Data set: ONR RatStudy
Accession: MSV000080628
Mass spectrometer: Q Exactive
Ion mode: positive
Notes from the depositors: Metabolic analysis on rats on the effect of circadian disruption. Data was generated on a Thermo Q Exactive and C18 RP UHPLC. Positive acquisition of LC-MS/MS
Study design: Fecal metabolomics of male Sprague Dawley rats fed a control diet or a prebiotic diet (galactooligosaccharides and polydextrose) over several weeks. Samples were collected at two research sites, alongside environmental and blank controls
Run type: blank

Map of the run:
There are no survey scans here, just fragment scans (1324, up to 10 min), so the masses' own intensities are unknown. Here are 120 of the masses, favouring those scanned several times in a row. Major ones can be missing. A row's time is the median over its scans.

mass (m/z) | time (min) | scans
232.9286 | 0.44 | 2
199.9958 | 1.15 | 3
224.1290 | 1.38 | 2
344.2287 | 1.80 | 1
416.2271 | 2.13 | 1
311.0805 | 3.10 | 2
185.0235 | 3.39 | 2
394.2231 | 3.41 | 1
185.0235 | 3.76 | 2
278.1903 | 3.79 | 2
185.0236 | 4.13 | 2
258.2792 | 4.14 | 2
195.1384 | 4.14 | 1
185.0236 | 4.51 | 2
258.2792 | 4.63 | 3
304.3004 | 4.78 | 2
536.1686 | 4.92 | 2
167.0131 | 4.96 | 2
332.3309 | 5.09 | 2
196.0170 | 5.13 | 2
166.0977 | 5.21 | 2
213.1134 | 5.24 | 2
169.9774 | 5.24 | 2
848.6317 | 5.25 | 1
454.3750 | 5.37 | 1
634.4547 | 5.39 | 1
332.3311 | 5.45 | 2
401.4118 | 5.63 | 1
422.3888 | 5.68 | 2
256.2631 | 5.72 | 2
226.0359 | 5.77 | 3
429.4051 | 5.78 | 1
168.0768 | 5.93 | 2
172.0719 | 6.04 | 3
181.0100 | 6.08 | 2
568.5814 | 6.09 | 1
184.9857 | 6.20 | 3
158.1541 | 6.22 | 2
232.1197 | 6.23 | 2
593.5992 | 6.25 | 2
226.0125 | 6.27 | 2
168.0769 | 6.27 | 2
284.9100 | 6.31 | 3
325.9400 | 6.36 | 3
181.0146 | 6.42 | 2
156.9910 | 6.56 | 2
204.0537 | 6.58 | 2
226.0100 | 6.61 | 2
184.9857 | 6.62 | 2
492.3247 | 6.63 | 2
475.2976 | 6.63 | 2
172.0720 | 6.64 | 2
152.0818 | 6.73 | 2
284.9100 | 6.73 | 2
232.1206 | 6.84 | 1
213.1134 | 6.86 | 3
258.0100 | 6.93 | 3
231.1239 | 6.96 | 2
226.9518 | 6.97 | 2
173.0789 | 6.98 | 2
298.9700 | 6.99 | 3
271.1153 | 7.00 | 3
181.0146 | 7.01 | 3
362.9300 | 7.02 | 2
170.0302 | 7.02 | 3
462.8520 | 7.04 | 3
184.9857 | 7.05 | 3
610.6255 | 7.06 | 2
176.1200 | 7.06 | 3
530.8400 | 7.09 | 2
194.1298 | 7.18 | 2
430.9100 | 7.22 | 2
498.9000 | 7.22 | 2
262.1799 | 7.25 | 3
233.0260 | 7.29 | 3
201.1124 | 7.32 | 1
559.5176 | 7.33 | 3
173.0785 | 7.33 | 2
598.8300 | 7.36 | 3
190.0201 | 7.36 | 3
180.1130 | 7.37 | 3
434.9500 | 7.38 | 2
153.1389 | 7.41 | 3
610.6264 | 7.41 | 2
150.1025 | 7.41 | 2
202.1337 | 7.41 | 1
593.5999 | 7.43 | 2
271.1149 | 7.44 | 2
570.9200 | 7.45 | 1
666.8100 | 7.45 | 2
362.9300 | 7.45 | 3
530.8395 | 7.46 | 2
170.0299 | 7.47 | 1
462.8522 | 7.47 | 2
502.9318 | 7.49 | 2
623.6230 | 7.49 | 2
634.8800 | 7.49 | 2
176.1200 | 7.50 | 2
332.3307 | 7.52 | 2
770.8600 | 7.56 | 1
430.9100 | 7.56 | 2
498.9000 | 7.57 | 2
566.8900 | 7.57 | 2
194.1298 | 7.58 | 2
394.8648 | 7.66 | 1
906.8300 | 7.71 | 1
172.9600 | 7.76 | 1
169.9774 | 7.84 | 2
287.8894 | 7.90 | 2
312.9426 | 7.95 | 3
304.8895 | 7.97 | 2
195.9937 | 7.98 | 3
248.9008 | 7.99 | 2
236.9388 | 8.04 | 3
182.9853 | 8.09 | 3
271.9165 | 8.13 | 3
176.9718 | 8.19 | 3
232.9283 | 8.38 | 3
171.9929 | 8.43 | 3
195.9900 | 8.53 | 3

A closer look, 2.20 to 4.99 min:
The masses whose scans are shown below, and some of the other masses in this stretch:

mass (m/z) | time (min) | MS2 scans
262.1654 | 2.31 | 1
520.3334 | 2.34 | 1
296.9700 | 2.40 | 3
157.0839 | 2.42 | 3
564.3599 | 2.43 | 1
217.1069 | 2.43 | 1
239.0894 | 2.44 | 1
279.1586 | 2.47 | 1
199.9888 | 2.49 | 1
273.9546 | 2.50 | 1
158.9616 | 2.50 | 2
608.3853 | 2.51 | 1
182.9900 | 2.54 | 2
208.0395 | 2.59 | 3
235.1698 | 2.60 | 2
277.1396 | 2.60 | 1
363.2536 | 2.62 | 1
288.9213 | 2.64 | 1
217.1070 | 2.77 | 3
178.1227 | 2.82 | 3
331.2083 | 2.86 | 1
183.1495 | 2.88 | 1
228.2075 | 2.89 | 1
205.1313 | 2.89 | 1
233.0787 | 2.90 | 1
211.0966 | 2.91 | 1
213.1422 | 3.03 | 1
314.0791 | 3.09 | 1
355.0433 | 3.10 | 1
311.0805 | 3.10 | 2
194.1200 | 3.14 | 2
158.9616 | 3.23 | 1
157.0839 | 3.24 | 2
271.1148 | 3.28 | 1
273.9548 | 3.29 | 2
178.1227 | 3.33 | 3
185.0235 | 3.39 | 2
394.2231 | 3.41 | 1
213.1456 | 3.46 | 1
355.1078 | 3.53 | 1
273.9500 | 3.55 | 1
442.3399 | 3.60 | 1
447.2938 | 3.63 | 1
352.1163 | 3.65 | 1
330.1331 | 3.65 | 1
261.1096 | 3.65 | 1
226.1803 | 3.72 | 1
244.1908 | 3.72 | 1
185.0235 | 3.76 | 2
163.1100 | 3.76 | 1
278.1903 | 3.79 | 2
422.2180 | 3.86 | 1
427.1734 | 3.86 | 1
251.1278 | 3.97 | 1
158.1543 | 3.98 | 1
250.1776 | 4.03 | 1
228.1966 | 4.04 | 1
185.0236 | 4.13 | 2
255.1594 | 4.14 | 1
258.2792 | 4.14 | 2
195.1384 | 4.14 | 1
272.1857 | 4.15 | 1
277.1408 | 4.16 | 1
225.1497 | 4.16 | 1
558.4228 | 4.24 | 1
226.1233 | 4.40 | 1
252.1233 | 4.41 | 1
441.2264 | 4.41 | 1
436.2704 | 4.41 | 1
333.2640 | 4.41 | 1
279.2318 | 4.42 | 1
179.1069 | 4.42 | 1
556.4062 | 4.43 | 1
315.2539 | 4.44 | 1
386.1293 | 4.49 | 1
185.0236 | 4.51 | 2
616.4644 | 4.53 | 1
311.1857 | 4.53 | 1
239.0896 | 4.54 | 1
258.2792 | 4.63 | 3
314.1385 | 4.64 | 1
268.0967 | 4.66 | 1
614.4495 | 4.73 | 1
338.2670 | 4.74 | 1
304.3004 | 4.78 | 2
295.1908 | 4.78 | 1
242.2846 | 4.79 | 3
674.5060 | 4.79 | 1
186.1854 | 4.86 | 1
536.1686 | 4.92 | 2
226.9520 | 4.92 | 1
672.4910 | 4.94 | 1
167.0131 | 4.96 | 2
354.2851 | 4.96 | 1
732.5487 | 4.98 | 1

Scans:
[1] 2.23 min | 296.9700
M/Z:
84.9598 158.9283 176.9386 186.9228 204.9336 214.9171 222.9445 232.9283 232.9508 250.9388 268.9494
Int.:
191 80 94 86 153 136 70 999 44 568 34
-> Reads as inorganic or metal-containing ion. Estimated probability 0.80.

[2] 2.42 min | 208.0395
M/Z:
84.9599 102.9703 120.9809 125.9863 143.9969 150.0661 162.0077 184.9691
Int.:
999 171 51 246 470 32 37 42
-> Likely calcium adduct ion: CaC7H10N3O2+. Estimated probability 0.80.

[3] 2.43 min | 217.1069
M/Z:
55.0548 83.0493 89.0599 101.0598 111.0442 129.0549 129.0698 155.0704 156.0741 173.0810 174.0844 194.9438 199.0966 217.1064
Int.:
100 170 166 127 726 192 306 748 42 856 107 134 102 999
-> Tentatively Lactone G (AA-DEG), O=C1CCCCC(=O)OCCOCCO1 or a related isomer (C10H16O5, [M+H]+). Estimated probability 0.61.
Chance of each structure for C10H16O5 [M+H]+: Lactone G (AA-DEG), O=C1CCCCC(=O)OCCOCCO1 (49%); none of these (51%)
Peak formulas, by exact mass: 55.0548 = C4H7+; 83.0493 = C5H7O+; 89.0599 = C4H9O2+; 101.0598 = C5H9O2+; 111.0442 = C6H7O2+; 129.0549 = C6H9O3+ (C4H8O2 lost); 155.0704 = C8H11O3+ (C2H6O2 lost); 173.0810 = C8H13O4+ (C2H4O lost); 199.0966 = C10H15O4+ (H2O lost); 217.1064 = C10H17O5+ (precursor)

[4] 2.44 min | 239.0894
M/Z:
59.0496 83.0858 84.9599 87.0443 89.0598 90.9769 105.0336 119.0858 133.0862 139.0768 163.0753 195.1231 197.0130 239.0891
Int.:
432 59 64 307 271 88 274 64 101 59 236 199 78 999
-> Ion C10H16NaO5+, likely [M+Na]+ of C10H16O5; structure open. This scan alone may not settle the call. Estimated probability 0.80.
Peak formulas, by exact mass: 59.0496 = C3H7O+; 83.0858 = C6H11+; 87.0443 = C4H7O2+; 89.0598 = C4H9O2+; 105.0336 = C7H5O+; 119.0858 = C9H11+; 133.0862 = C6H13O3+; 163.0753 = C10H11O2+; 239.0891 = C10H16NaO5+ (precursor)

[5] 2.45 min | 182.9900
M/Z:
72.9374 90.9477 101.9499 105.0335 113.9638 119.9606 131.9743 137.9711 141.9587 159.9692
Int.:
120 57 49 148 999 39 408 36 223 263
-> Reads as inorganic or metal-containing ion. Estimated probability 0.80.

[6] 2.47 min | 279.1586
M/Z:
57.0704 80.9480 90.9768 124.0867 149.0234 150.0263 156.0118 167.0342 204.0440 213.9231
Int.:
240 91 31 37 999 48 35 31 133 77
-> Ion C16H23O4+, likely [M+H]+ of C16H22O4; structure open. Estimated probability 0.99. Class: Benzene and substituted derivatives.
Peak formulas, by exact mass: 57.0704 = C4H9+; 149.0234 = C8H5O3+

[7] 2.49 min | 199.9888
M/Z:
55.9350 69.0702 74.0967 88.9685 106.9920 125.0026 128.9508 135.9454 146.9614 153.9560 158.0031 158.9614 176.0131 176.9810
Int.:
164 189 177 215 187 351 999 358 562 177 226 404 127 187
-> Reads as inorganic or metal-containing ion. Estimated probability 0.80.

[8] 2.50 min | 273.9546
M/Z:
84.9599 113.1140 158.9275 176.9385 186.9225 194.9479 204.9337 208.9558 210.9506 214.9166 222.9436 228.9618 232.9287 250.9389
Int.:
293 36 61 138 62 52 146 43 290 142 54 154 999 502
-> Reads as inorganic or metal-containing ion. Estimated probability 0.80.

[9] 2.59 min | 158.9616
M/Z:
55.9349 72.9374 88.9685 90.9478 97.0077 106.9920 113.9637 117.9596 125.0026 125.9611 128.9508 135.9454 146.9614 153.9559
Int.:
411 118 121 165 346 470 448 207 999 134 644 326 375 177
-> Reads as salt cluster ion. Estimated probability 0.80.

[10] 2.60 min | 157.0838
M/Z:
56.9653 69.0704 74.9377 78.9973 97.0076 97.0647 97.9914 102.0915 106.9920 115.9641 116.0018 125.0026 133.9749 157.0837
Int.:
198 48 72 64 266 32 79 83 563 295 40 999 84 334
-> Tentative composition C6H14NaO3+. This spectrum alone may not be enough to confirm it. Some main peaks are unassigned, so the spectrum may be mixed.

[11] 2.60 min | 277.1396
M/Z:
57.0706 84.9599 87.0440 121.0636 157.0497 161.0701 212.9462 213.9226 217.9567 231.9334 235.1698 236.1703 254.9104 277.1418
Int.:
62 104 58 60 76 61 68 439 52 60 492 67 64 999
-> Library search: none. No formula scored well. Fragments with one fitting formula: 87.0440 C4H7O2+, 57.0706 C4H9+.

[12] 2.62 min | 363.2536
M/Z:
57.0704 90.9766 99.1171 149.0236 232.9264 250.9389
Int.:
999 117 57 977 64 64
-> Tentatively Diheptyl phthalate, CCCCCCCOC(=O)c1ccccc1C(=O)OCCCCCCC or a related isomer (C22H34O4, [M+H]+). Estimated probability 0.65. Class: Benzene and substituted derivatives.
Peak formulas, by exact mass: 57.0704 = C4H9+; 99.1171 = C7H15+; 149.0236 = C8H5O3+

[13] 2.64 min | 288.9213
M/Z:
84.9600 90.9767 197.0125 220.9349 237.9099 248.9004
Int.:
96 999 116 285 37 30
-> Reads as inorganic or metal-containing ion. Estimated probability 0.80.

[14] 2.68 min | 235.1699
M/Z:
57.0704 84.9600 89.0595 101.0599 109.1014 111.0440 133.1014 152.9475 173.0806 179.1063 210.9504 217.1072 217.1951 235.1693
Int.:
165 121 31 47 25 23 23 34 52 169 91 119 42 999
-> Tentatively 3,5-Ditert-butyl-4-hydroxybenzaldehyde, CC(C)(C)c1cc(C=O)cc(C(C)(C)C)c1O (C15H22O2, [M+H]+).

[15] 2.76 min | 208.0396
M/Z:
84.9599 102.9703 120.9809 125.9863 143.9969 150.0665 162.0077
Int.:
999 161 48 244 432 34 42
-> Likely calcium adduct ion: CaC7H10N3O2+. Estimated probability 0.80.

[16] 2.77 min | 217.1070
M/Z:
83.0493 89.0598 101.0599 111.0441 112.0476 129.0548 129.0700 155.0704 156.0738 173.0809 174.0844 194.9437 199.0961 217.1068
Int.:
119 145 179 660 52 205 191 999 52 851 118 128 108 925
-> Tentatively Lactone G (AA-DEG), O=C1CCCCC(=O)OCCOCCO1 or a related isomer (C10H16O5, [M+H]+). Estimated probability 0.62.
Chance of each structure for C10H16O5 [M+H]+: Lactone G (AA-DEG), O=C1CCCCC(=O)OCCOCCO1 (49%); none of these (51%)
Peak formulas, by exact mass: 83.0493 = C5H7O+; 89.0598 = C4H9O2+; 101.0599 = C5H9O2+; 111.0441 = C6H7O2+; 129.0548 = C6H9O3+ (C4H8O2 lost); 155.0704 = C8H11O3+ (C2H6O2 lost); 173.0809 = C8H13O4+ (C2H4O lost); 199.0961 = C10H15O4+ (H2O lost); 217.1068 = C10H17O5+ (precursor)

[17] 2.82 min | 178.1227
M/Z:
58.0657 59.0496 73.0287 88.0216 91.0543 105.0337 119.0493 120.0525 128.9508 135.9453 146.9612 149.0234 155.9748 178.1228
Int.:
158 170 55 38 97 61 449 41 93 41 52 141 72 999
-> Tentatively trimethyl(phenacyl)azanium, C[N+](C)(C)CC(=O)c1ccccc1 (C11H16NO, [M]+). Estimated probability 0.61.
Chance of each structure for C11H16NO [M]+: trimethyl(phenacyl)azanium, C[N+](C)(C)CC(=O)c1ccccc1 (61%); none of these (39%)
Peak formulas, by exact mass: 58.0657 = C3H8N+; 59.0496 = C3H7O+; 91.0543 = C7H7+ (C4H9NO lost); 105.0337 = C7H5O+ (C4H11N lost); 119.0493 = C8H7O+ (C3H9N lost); 178.1228 = C11H16NO+ (precursor)

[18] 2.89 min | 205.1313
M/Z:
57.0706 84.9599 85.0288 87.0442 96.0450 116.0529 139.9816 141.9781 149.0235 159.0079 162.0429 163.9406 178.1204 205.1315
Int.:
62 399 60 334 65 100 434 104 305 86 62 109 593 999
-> The ion is C10H18N2NaO+. This scan alone may not settle the call. Some main peaks are unassigned, so the spectrum may be mixed.

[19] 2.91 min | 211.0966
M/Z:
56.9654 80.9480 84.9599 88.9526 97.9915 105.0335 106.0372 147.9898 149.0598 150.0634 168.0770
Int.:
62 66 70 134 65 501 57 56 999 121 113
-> [M+H]+ of C11H14O4, probably 2-(2-Hydroxyethoxy)ethyl benzoate, O=C(OCCOCCO)c1ccccc1. Estimated probability 0.72. Class: Benzene and substituted derivatives.
Chance of each structure for C11H14O4 [M+H]+: 2-(2-Hydroxyethoxy)ethyl benzoate, O=C(OCCOCCO)c1ccccc1 (72%); none of these (28%)
Peak formulas, by exact mass: 105.0335 = C7H5O+ benzoyl; 149.0598 = C9H9O2+ (piece *CCOC(=O)c1ccccc1)

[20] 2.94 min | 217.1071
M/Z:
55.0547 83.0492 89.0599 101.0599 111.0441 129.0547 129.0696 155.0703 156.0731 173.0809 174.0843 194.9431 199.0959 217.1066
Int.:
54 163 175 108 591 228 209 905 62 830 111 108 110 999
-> The ion is C10H17O5+. Estimated probability 0.99.
Peak formulas, by exact mass: 55.0547 = C4H7+; 83.0492 = C5H7O+; 89.0599 = C4H9O2+; 101.0599 = C5H9O2+; 111.0441 = C6H7O2+; 129.0547 = C6H9O3+ (C4H8O2 lost); 155.0703 = C8H11O3+ (C2H6O2 lost); 173.0809 = C8H13O4+ (C2H4O lost); 199.0959 = C10H15O4+ (H2O lost); 217.1066 = C10H17O5+ (precursor)

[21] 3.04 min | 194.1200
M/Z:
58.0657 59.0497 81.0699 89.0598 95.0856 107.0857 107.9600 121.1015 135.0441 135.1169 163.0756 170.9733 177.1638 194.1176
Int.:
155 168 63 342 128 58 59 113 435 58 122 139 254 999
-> Ion C11H16NO2+, likely [M+H]+ of C11H15NO2; structure open. Estimated probability 0.86.
Peak formulas, by exact mass: 58.0657 = C3H8N+; 59.0497 = C3H7O+; 81.0699 = C6H9+; 95.0856 = C7H11+ (C4H5NO2 lost); 107.0857 = C8H11+ (C3H5NO2 lost); 121.1015 = C9H13+ (C2H3NO2 lost); 135.0441 = C8H7O2+ (C3H9N lost); 135.1169 = C10H15+ (CHNO2 lost); 163.0756 = C10H11O2+ (CH5N lost); 194.1176 = C11H16NO2+ (precursor)

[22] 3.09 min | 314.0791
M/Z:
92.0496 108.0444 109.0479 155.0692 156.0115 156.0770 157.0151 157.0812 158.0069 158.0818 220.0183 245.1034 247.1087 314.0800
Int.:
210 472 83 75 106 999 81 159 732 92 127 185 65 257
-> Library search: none. No formula scored well. Fragments with one fitting formula: 158.0818 C7H12NO3+, 156.0770 C6H10N3O2+, 108.0444 C6H6NO+, 92.0496 C6H6N+.

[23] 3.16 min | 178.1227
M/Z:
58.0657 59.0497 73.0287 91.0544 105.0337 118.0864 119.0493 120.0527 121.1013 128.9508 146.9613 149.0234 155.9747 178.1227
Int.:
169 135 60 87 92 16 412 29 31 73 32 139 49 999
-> Tentatively trimethyl(phenacyl)azanium, C[N+](C)(C)CC(=O)c1ccccc1 (C11H16NO, [M]+). Estimated probability 0.62.
Chance of each structure for C11H16NO [M]+: trimethyl(phenacyl)azanium, C[N+](C)(C)CC(=O)c1ccccc1 (62%); none of these (38%)
Peak formulas, by exact mass: 58.0657 = C3H8N+; 59.0497 = C3H7O+; 91.0544 = C7H7+ (C4H9NO lost); 105.0337 = C7H5O+ (C4H11N lost); 119.0493 = C8H7O+ (C3H9N lost); 121.1013 = C9H13+ (C2H3NO lost); 178.1227 = C11H16NO+ (precursor)

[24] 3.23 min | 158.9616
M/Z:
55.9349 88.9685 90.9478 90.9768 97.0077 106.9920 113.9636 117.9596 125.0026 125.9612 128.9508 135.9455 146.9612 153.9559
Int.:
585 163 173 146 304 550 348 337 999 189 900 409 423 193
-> Reads as salt cluster ion. Estimated probability 0.80.

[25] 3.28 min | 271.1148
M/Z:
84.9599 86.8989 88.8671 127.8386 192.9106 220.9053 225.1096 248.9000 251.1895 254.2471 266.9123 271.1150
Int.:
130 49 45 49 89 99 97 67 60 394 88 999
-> Reads as inorganic or metal-containing ion. This scan alone may not settle the call. Estimated probability 0.78.

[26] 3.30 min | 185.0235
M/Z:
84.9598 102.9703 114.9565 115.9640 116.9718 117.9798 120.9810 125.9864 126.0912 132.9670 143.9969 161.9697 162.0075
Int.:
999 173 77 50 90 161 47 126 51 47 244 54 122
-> Reads as inorganic or metal-containing ion. Estimated probability 0.80.

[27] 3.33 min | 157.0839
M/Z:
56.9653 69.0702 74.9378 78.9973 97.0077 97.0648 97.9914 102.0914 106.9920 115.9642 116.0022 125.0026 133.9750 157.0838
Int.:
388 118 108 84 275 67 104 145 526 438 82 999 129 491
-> Tentative composition C6H14NaO3+. This spectrum alone may not be enough to confirm it. Some main peaks are unassigned, so the spectrum may be mixed.

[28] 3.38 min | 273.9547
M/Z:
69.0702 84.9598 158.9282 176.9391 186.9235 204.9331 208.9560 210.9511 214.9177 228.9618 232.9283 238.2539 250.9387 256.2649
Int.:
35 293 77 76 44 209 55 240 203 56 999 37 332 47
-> Reads as inorganic or metal-containing ion. Estimated probability 0.80.

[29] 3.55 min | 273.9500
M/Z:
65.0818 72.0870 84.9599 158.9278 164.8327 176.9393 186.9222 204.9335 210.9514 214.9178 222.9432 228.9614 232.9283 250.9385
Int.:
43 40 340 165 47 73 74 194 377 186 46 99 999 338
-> Reads as inorganic or metal-containing ion. Estimated probability 0.80.

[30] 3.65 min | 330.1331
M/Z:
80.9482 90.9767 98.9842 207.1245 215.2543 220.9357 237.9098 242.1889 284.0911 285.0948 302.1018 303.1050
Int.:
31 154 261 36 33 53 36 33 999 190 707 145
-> Ion C18H20NO5+, likely [M+H]+ of C18H19NO5; structure open. This scan alone may not settle the call. Estimated probability 0.86.
Peak formulas, by exact mass: 284.0911 = C16H14NO4+ (C2H6O lost); 302.1018 = C16H16NO5+ (C2H4 lost)

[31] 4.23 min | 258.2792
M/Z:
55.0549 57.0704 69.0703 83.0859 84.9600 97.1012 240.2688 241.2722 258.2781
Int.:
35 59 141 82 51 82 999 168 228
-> Ion C16H36NO+, likely [M+H]+ of C16H35NO; structure open. Estimated probability 0.99.
Chance of each structure for C16H35NO [M+H]+: 1-aminohexadecan-2-ol, CCCCCCCCCCCCCCC(O)CN (22%); CCCCCCCCCCCCC(O)CCCN (in silico) (3%); none of these (75%)
Peak formulas, by exact mass: 57.0704 = C4H9+; 69.0703 = C5H9+; 83.0859 = C6H11+; 97.1012 = C7H13+; 240.2688 = C16H34N+ (H2O lost); 258.2781 = C16H36NO+ (precursor)

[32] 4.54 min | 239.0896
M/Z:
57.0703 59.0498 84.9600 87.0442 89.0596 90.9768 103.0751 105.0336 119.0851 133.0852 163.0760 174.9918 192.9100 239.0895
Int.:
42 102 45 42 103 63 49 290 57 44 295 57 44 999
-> The ion is C10H16NaO5+. Another ion of the same compound would help confirm this. Estimated probability 0.95.
Peak formulas, by exact mass: 57.0703 = C4H9+; 59.0498 = C3H7O+; 87.0442 = C4H7O2+; 89.0596 = C4H9O2+; 103.0751 = C5H11O2+; 105.0336 = C7H5O+; 119.0851 = C9H11+; 133.0852 = C6H13O3+; 163.0760 = C10H11O2+; 239.0895 = C10H16NaO5+ (precursor)

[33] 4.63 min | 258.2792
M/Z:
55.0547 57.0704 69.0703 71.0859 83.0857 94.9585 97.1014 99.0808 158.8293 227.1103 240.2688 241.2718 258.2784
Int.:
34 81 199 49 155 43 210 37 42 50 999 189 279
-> Ion C16H36NO+, likely [M+H]+ of C16H35NO; structure open. Estimated probability 0.98.
Chance of each structure for C16H35NO [M+H]+: 1-aminohexadecan-2-ol, CCCCCCCCCCCCCCC(O)CN (22%); CCCCCCCCCCCCC(O)CCCN (in silico) (3%); none of these (75%)
Peak formulas, by exact mass: 57.0704 = C4H9+; 69.0703 = C5H9+; 71.0859 = C5H11+; 83.0857 = C6H11+; 97.1014 = C7H13+; 240.2688 = C16H34N+ (H2O lost); 258.2784 = C16H36NO+ (precursor)

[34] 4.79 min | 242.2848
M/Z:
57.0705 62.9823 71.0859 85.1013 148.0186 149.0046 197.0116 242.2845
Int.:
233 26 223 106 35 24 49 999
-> The ion is C16H36N+. Estimated probability 1.00. Class: Organonitrogen compounds.
Peak formulas, by exact mass: 57.0705 = C4H9+; 71.0859 = C5H11+; 85.1013 = C6H13+; 242.2845 = C16H36N+ (precursor)

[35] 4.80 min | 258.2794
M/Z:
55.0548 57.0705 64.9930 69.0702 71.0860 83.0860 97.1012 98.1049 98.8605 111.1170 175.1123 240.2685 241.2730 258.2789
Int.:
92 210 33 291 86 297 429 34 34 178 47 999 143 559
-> Ion C16H36NO+, likely [M+H]+ of C16H35NO; structure open. Estimated probability 0.98.
Chance of each structure for C16H35NO [M+H]+: 1-aminohexadecan-2-ol, CCCCCCCCCCCCCCC(O)CN (22%); CCCCCCCCCCCCC(O)CCCN (in silico) (3%); none of these (75%)
Peak formulas, by exact mass: 55.0548 = C4H7+; 57.0705 = C4H9+; 69.0702 = C5H9+; 71.0860 = C5H11+; 83.0860 = C6H11+; 97.1012 = C7H13+; 111.1170 = C8H15+; 240.2685 = C16H34N+ (H2O lost); 258.2789 = C16H36NO+ (precursor)

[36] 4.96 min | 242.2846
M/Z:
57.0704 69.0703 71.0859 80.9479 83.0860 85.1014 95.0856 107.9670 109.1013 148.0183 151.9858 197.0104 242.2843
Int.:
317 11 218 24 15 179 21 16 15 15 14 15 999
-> The ion is C16H36N+. Estimated probability 1.00. Class: Organonitrogen compounds.
Peak formulas, by exact mass: 57.0704 = C4H9+; 71.0859 = C5H11+; 83.0860 = C6H11+; 85.1014 = C6H13+; 242.2843 = C16H36N+ (precursor)

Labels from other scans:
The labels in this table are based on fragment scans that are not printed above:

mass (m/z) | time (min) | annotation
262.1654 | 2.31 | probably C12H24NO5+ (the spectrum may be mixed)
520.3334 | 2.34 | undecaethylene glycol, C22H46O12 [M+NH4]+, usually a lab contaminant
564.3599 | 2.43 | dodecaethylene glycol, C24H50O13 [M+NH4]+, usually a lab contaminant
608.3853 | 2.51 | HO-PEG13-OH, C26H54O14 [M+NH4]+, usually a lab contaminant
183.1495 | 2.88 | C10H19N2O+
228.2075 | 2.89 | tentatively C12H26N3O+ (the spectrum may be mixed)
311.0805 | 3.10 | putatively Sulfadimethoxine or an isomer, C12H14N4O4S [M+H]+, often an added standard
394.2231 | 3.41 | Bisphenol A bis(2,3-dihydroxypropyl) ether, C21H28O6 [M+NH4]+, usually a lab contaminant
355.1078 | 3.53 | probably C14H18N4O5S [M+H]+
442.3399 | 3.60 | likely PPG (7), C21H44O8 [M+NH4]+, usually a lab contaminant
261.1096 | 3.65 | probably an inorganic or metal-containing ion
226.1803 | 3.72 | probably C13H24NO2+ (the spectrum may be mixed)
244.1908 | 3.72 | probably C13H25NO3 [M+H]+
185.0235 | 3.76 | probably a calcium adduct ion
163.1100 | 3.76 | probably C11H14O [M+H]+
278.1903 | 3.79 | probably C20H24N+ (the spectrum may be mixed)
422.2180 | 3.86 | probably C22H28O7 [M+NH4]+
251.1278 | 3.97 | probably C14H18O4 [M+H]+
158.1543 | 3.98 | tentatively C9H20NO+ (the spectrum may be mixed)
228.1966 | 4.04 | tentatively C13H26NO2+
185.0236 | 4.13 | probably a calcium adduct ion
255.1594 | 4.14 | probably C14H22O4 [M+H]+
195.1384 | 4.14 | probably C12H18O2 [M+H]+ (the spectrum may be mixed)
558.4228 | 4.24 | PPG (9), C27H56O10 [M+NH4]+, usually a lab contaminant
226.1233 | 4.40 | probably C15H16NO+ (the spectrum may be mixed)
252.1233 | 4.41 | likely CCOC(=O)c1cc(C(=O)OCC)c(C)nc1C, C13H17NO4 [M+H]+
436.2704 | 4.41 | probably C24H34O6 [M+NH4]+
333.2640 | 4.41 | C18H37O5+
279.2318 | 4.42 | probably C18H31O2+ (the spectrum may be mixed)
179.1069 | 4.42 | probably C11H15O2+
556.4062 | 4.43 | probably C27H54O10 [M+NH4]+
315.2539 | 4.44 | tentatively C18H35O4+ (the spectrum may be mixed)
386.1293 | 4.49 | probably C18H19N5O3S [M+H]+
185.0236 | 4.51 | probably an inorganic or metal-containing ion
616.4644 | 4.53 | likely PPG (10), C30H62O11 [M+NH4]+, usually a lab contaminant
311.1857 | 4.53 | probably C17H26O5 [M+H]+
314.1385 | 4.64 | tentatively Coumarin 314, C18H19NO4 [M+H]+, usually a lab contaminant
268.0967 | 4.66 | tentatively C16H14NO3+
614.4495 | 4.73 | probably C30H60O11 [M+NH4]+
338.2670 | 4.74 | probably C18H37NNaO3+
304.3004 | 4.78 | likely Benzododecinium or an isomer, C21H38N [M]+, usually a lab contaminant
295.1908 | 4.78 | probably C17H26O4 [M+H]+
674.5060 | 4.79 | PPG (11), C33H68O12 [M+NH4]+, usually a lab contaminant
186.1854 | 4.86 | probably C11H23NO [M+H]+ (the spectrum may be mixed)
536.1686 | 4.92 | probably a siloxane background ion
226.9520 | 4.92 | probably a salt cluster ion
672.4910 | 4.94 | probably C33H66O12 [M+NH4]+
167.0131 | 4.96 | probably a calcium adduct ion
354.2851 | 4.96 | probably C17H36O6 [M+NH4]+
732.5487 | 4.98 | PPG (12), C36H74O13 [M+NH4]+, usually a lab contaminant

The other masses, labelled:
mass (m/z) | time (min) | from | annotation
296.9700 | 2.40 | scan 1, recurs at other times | probably an inorganic or metal-containing ion (perhaps background, or a peak's tail)
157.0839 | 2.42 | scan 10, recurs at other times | tentatively C6H14NaO3+ (the spectrum may be mixed) (perhaps background, or a peak's tail)
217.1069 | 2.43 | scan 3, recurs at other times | tentatively Lactone G (AA-DEG) or an isomer, C10H16O5 [M+H]+, usually a lab contaminant (perhaps background, or a peak's tail)
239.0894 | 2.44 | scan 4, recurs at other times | probably C10H16O5 [M+Na]+ (perhaps background, or a peak's tail)
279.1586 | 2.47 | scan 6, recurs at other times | probably C16H22O4 [M+H]+ (perhaps background, or a peak's tail)
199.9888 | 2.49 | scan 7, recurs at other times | probably an inorganic or metal-containing ion (perhaps background, or a peak's tail)
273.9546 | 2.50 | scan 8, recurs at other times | probably an inorganic or metal-containing ion (perhaps background, or a peak's tail)
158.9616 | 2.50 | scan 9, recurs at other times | probably a salt cluster ion (perhaps background, or a peak's tail)
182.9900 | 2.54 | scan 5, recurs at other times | probably an inorganic or metal-containing ion (perhaps background, or a peak's tail)
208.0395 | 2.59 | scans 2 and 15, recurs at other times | probably a calcium adduct ion (perhaps background, or a peak's tail)
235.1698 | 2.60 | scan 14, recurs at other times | tentatively 3,5-Ditert-butyl-4-hydroxybenzaldehyde, C15H22O2 [M+H]+, usually a lab contaminant (perhaps background, or a peak's tail)
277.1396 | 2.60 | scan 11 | not assigned
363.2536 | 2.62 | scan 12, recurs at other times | tentatively Diheptyl phthalate or an isomer, C22H34O4 [M+H]+, usually a lab contaminant (perhaps background, or a peak's tail)
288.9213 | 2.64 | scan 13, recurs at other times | probably an inorganic or metal-containing ion (perhaps background, or a peak's tail)
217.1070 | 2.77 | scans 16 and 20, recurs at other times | tentatively Lactone G (AA-DEG) or an isomer, C10H16O5 [M+H]+, usually a lab contaminant (perhaps background, or a peak's tail)
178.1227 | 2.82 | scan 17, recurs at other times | tentatively trimethyl(phenacyl)azanium, C11H16NO [M]+ (perhaps background, or a peak's tail)
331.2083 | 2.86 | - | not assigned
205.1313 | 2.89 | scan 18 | probably C10H18N2NaO+ (the spectrum may be mixed)
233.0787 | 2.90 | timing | probably [M+Na]+ of the molecule that gives 211.0966 (likely 2-(2-Hydroxyethoxy)ethyl benzoate), usually a lab contaminant
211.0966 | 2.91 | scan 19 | likely 2-(2-Hydroxyethoxy)ethyl benzoate, C11H14O4 [M+H]+, usually a lab contaminant
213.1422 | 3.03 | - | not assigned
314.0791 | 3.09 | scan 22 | not assigned
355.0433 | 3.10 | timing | probably [M+2Na-H]+ of the molecule that gives 311.0805 (putatively Sulfadimethoxine or an isomer), often an added standard
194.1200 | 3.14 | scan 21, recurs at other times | probably C11H15NO2 [M+H]+ (perhaps background, or a peak's tail)
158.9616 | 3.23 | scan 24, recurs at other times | probably a salt cluster ion (perhaps background, or a peak's tail)
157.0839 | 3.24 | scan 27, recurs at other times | tentatively C6H14NaO3+ (the spectrum may be mixed) (perhaps background, or a peak's tail)
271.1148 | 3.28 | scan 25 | probably an inorganic or metal-containing ion
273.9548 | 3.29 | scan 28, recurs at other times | probably an inorganic or metal-containing ion (perhaps background, or a peak's tail)
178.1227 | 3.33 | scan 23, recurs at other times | tentatively trimethyl(phenacyl)azanium, C11H16NO [M]+ (perhaps background, or a peak's tail)
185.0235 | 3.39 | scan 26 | probably an inorganic or metal-containing ion
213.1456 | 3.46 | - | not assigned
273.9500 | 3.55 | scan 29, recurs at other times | probably an inorganic or metal-containing ion (perhaps background, or a peak's tail)
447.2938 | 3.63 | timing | probably [M+Na]+ of the molecule that gives 442.3399 (likely PPG (7)), usually a lab contaminant
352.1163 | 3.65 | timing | probably [M+Na]+ of the molecule that gives 330.1331 (C18H19NO5)
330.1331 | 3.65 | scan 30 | probably C18H19NO5 [M+H]+
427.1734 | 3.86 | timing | probably [M+Na]+ of the molecule that gives 422.2180 (C22H28O7)
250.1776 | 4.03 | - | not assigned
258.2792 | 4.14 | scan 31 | probably C16H35NO [M+H]+
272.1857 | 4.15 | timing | probably [M+NH4]+ of the molecule that gives 255.1594 (C14H22O4)
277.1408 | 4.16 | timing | probably [M+Na]+ of the molecule that gives 255.1594 (C14H22O4)
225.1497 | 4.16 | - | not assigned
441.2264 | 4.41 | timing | probably [M+Na]+ of the molecule that gives 436.2704 (C24H34O6)
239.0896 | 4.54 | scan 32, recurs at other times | probably C10H16NaO5+ (perhaps background, or a peak's tail)
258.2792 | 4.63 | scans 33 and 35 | probably C16H35NO [M+H]+
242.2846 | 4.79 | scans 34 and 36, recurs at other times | C16H36N+ (perhaps background, or a peak's tail)

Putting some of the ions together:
- At 2.91 min, 2 masses probably come from one molecule, likely 2-(2-Hydroxyethoxy)ethyl benzoate (C11H14O4), usually a lab contaminant: 211.0966 [M+H]+ and 233.0787 [M+Na]+.
- At 3.10 min, 2 masses probably come from one molecule, putatively Sulfadimethoxine or an isomer (C12H14N4O4S), often an added standard: 311.0805 [M+H]+ and 355.0433 [M+2Na-H]+.
- At 3.60 min, 2 masses probably come from one molecule, likely PPG (7) (C21H44O8), usually a lab contaminant: 442.3399 [M+NH4]+ and 447.2938 [M+Na]+.
- At 3.65 min, 2 masses probably come from one molecule, C18H19NO5: 330.1331 [M+H]+ and 352.1163 [M+Na]+.
- At 3.86 min, 2 masses probably come from one molecule, C22H28O7: 422.2180 [M+NH4]+ and 427.1734 [M+Na]+.
- At 4.14 min, 3 masses probably come from one molecule, C14H22O4: 255.1594 [M+H]+, 277.1408 [M+Na]+ and 272.1857 [M+NH4]+.
- At 4.41 min, 2 masses probably come from one molecule, C24H34O6: 436.2704 [M+NH4]+ and 441.2264 [M+Na]+.